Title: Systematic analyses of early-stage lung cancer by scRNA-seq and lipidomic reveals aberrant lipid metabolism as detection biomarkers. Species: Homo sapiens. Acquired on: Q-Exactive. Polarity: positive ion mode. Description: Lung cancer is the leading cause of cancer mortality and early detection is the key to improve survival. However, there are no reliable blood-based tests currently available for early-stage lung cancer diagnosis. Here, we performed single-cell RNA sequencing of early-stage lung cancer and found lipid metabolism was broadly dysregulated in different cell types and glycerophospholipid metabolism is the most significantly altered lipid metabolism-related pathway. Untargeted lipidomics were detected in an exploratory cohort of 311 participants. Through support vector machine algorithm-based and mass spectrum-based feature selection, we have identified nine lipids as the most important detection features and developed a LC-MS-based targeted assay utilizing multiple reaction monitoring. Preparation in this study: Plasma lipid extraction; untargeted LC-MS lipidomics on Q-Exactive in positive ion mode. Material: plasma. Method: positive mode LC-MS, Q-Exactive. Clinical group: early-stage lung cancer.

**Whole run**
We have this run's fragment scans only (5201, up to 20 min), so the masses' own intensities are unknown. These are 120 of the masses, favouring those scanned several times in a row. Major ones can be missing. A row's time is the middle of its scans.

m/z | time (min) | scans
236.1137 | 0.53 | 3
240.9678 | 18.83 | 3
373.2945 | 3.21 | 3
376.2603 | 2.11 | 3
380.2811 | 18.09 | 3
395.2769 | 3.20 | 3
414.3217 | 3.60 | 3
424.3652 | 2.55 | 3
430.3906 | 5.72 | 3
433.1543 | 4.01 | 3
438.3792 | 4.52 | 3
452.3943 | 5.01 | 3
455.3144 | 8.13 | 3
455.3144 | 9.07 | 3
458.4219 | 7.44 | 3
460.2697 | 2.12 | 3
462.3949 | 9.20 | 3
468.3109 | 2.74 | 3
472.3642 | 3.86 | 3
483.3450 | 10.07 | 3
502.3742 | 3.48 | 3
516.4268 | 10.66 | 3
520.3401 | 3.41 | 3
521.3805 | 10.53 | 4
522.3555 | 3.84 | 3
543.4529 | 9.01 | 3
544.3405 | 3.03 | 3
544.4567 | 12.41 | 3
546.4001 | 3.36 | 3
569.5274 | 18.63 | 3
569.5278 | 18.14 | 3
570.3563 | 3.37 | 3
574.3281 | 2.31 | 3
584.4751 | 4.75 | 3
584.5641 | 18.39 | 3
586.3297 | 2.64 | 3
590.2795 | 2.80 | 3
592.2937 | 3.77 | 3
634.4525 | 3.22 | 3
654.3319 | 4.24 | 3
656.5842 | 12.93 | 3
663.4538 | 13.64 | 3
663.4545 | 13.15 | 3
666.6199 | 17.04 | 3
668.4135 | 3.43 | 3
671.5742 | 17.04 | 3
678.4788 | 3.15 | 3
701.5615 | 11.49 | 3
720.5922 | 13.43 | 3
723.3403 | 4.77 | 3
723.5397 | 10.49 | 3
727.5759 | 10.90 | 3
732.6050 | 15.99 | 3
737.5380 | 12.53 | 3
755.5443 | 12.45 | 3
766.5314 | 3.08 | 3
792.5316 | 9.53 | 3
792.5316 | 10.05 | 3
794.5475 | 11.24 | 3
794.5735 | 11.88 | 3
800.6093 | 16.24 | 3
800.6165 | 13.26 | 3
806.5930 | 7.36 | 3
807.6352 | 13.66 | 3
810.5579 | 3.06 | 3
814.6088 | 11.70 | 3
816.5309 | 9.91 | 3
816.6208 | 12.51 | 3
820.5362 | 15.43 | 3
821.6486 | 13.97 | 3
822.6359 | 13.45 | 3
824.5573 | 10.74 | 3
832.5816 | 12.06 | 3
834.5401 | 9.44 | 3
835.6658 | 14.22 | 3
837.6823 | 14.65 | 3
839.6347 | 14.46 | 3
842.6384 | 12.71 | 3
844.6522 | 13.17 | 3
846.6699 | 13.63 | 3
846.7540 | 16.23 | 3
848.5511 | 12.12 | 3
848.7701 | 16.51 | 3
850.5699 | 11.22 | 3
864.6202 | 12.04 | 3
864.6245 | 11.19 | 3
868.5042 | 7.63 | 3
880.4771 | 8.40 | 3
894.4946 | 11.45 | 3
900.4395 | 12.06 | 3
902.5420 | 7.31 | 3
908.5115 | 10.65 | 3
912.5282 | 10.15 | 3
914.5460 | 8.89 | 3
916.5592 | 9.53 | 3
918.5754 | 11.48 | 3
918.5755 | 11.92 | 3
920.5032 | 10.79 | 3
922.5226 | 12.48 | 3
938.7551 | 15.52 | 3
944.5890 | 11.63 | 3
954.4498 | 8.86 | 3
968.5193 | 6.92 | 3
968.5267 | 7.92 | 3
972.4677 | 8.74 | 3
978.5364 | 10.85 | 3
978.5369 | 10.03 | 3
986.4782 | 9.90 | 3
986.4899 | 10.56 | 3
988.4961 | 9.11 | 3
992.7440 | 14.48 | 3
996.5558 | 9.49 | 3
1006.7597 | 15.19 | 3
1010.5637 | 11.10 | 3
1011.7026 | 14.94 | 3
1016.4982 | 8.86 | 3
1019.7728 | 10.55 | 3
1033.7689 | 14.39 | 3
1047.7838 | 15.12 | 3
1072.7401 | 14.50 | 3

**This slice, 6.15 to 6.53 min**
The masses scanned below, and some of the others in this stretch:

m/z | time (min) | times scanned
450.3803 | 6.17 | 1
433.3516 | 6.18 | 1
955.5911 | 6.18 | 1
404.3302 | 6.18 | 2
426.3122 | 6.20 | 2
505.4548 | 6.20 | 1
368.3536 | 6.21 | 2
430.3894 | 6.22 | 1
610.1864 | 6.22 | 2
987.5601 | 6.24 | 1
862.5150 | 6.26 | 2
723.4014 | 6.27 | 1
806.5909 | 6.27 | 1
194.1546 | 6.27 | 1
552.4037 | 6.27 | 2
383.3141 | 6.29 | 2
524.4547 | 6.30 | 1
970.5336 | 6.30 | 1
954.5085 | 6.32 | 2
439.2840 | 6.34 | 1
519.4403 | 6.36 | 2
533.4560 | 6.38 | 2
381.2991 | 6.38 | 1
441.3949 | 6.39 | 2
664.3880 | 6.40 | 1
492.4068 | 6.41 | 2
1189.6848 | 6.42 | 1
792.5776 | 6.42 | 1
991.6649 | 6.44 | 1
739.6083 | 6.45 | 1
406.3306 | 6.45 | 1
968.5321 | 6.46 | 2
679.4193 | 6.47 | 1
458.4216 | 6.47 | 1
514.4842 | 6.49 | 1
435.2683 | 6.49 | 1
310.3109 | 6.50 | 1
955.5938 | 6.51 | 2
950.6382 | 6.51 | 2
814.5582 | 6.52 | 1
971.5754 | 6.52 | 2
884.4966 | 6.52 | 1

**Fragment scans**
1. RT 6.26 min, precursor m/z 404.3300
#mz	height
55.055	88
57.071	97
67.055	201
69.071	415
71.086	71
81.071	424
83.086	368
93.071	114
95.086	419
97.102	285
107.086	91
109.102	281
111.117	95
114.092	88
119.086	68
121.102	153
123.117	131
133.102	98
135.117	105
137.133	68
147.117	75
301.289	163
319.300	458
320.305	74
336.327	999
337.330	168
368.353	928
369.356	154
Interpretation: Best ion formula, uncertain: C23H47ClNO2+. Confidence 0.52.
Peak formulas, by exact mass: 55.055: C4H7+ | 57.071: C4H9+ | 67.055: C5H7+ | 69.071: C5H9+ | 71.086: C5H11+ | 81.071: C6H9+ | 83.086: C6H11+ | 93.071: C7H9+ | 95.086: C7H11+ | 97.102: C7H13+ | 107.086: C8H11+ | 109.102: C8H13+ | 111.117: C8H15+ | 114.092: C6H12NO+ | 119.086: C9H11+ | 121.102: C9H13+ | 123.117: C9H15+ | 133.102: C10H13+ | 135.117: C10H15+ | 137.133: C10H17+ | 147.117: C11H15+ | 336.327: C22H42NO+ | 368.353: C23H46NO2+

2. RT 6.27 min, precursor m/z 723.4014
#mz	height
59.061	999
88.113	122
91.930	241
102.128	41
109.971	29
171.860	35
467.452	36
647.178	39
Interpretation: By mass alone: 88.113 C5H14N+, 59.061 C2H7N2+.

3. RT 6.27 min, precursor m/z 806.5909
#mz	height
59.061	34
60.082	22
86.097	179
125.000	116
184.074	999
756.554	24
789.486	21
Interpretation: Tentatively the lipid PC 35:1;O2 (C43H84NO10P, [M+H]+). Confidence 0.57.
Peak formulas, by exact mass: 86.097: C5H12N+ | 125.000: C2H6O4P+ | 184.074: C5H15NO4P+

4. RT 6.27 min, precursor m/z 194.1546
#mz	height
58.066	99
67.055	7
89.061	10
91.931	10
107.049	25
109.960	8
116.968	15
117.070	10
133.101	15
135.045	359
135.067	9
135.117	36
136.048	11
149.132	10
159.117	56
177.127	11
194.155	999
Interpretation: C12H20NO+; most likely C12H19NO as [M+H]+. No structure assigned.

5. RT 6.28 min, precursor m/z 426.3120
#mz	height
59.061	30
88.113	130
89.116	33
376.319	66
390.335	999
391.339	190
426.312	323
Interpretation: Losses from the precursor: HCl to 390.335. By mass alone: 88.113 C5H14N+.

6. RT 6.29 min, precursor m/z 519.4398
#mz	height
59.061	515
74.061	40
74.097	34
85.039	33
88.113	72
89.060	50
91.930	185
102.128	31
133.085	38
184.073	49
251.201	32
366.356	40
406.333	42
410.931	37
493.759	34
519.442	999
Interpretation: Composition C31H60NaO4+; not identified further. This ion alone may not settle the call.

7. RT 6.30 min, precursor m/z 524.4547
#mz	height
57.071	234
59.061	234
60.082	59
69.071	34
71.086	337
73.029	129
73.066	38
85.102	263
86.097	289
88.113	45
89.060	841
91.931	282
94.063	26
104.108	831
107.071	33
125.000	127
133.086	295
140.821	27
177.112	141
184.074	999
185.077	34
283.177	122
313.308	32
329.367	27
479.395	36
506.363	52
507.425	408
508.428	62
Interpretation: By mass alone: 104.108 C5H14NO+, 89.060 C4H9O2+, 86.097 C5H12N+, 85.102 C6H13+, 73.029 C3H5O2+, 71.086 C5H11+, 60.082 C3H10N+, 59.061 C2H7N2+, 57.071 C4H9+. Commonly read as 104.108 (choline), 89.060 (polyethylene glycol unit), though other structures fit.

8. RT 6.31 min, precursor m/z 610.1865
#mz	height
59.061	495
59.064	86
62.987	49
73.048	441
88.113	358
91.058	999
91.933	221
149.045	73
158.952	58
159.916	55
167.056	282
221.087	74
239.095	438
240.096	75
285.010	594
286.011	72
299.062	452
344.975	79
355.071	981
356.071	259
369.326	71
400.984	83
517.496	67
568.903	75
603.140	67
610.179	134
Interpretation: Likely siloxane background ion. Confidence 0.95.

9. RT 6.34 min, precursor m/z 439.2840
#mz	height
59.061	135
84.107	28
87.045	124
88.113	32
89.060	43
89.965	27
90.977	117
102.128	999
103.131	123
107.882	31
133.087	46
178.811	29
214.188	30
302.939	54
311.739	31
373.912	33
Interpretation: By mass alone: 102.128 C6H16N+, 87.045 C4H7O2+, 59.061 C2H7N2+.

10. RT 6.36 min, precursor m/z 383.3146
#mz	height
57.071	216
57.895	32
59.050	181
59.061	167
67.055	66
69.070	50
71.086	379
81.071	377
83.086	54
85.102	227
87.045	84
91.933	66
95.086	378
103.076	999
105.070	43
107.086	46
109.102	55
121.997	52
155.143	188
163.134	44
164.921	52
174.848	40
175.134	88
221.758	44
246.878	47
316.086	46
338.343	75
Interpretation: Best ion formula, uncertain: C23H43O4+.
Peak formulas, by exact mass: 57.071: C4H9+ | 59.050: C3H7O+ | 67.055: C5H7+ | 69.070: C5H9+ | 71.086: C5H11+ | 81.071: C6H9+ | 83.086: C6H11+ | 85.102: C6H13+ | 87.045: C4H7O2+ | 95.086: C7H11+ | 103.076: C5H11O2+ | 105.070: C8H9+ | 107.086: C8H11+ | 109.102: C8H13+ | 155.143: C10H19O+ | 163.134: C8H19O3+ | 175.134: C9H19O3+

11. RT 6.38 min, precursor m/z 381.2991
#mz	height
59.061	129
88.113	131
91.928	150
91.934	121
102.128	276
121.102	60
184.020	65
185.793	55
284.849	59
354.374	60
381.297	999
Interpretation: Best ion formula, uncertain: C21H42NaO4+. A better scan would help confirm this.

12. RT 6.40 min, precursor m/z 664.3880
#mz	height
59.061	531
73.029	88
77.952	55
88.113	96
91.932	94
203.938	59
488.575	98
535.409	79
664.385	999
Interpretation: By mass alone: 88.113 C5H14N+, 73.029 C3H5O2+, 59.061 C2H7N2+.

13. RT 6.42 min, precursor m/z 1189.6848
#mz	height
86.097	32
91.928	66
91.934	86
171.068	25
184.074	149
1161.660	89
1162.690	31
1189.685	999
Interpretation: Losses from the precursor: C2H4 to 1161.660. By mass alone: 86.097 C5H12N+.

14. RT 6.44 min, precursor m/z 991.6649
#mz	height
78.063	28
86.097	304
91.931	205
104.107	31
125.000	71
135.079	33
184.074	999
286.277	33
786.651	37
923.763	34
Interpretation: Tentatively the lipid LPC 16:0 or its isomer PC O-16:0 (C24H50NO7P, [2M+H]+). This ion alone may not settle the call. Confidence 0.69.
Peak formulas, by exact mass: 86.097: C5H12N+ | 125.000: C2H6O4P+ | 184.074: C5H15NO4P+

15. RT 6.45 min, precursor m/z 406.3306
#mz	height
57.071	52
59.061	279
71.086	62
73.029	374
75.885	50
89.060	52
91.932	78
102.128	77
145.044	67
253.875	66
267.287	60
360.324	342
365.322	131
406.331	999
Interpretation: By mass alone: 102.128 C6H16N+, 89.060 C4H9O2+, 73.029 C3H5O2+, 71.086 C5H11+, 59.061 C2H7N2+, 57.071 C4H9+.

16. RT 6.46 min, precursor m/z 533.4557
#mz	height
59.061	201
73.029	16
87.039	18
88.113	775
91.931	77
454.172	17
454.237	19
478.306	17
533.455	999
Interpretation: Composition C32H62NaO4+; not identified further. This ion alone may not settle the call.

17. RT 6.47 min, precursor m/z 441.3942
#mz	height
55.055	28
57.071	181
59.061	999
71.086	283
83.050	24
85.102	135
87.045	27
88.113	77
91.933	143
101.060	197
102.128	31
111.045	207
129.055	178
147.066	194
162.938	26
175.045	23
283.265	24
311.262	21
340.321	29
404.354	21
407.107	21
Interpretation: C27H53O4+; most likely C27H52O4 as [M+H]+. No structure assigned. Confidence 0.89.
Peak formulas, by exact mass: 57.071: C4H9+ | 71.086: C5H11+ | 85.102: C6H13+ | 101.060: C5H9O2+ | 111.045: C6H7O2+ | 129.055: C6H9O3+ | 147.066: C6H11O4+
Possible structures for C27H52O4 [M+H]+ (probability): CCCCCCCCCCCCCOC(=O)CCCCC(=O)OCCCCCCCC (in silico), p=14% | not listed, p=86%

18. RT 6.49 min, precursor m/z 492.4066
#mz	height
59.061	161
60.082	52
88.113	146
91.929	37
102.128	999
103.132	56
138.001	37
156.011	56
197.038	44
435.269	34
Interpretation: Best ion formula, uncertain: C30H54NO4+. Confidence 0.65.
Peak formulas, by exact mass: 60.082: C3H10N+ | 88.113: C5H14N+ | 102.128: C6H16N+

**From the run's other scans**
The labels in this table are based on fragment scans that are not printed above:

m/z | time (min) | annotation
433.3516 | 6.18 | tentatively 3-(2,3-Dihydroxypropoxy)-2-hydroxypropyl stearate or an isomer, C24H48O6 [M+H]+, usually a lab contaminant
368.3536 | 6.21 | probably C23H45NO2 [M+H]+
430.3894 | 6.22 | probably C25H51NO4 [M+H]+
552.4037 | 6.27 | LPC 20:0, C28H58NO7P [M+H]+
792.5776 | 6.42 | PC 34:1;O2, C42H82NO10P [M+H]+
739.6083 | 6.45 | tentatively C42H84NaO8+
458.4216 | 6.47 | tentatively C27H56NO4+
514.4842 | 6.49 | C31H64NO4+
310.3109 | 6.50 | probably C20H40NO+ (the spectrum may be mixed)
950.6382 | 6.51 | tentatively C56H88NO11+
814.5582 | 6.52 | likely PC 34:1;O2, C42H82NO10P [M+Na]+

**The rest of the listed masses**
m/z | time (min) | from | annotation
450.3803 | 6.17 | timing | probably [M+NH4]+ of the molecule that gives 433.3516 (C24H48O6), usually a lab contaminant
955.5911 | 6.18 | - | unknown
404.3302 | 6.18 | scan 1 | tentatively C23H47ClNO2+
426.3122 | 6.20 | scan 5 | unknown
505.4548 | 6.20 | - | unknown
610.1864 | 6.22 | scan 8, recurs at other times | probably a siloxane background ion (perhaps background, or a peak's tail)
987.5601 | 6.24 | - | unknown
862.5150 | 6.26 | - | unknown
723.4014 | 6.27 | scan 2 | unknown
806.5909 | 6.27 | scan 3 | tentatively PC 35:1;O2, C43H84NO10P [M+H]+
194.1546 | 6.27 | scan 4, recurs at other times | probably C12H19NO [M+H]+ (perhaps background, or a peak's tail)
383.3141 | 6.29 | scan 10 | tentatively C23H43O4+
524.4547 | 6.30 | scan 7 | unknown
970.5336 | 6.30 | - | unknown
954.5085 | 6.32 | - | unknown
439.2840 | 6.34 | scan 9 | unknown
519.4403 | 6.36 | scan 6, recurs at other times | probably C31H60NaO4+ (perhaps background, or a peak's tail)
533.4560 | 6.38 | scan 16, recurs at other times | probably C32H62NaO4+ (perhaps background, or a peak's tail)
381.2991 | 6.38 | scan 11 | tentatively C21H42NaO4+
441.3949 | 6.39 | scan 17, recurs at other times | probably C27H52O4 [M+H]+ (perhaps background, or a peak's tail)
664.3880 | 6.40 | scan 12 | unknown
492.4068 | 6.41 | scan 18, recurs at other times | tentatively C30H54NO4+ (perhaps background, or a peak's tail)
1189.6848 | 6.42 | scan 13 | unknown
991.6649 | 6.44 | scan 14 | tentatively LPC 16:0 or its isomer PC O-16:0, C24H50NO7P [2M+H]+, often an added standard
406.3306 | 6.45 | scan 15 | unknown
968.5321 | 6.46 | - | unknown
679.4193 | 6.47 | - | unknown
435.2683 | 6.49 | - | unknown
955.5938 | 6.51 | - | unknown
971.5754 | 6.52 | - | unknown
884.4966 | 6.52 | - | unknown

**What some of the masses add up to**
- At 6.18 min, 2 masses probably come from one molecule, tentatively 3-(2,3-Dihydroxypropoxy)-2-hydroxypropyl stearate or an isomer (C24H48O6), usually a lab contaminant: 433.3516 [M+H]+ and 450.3803 [M+NH4]+.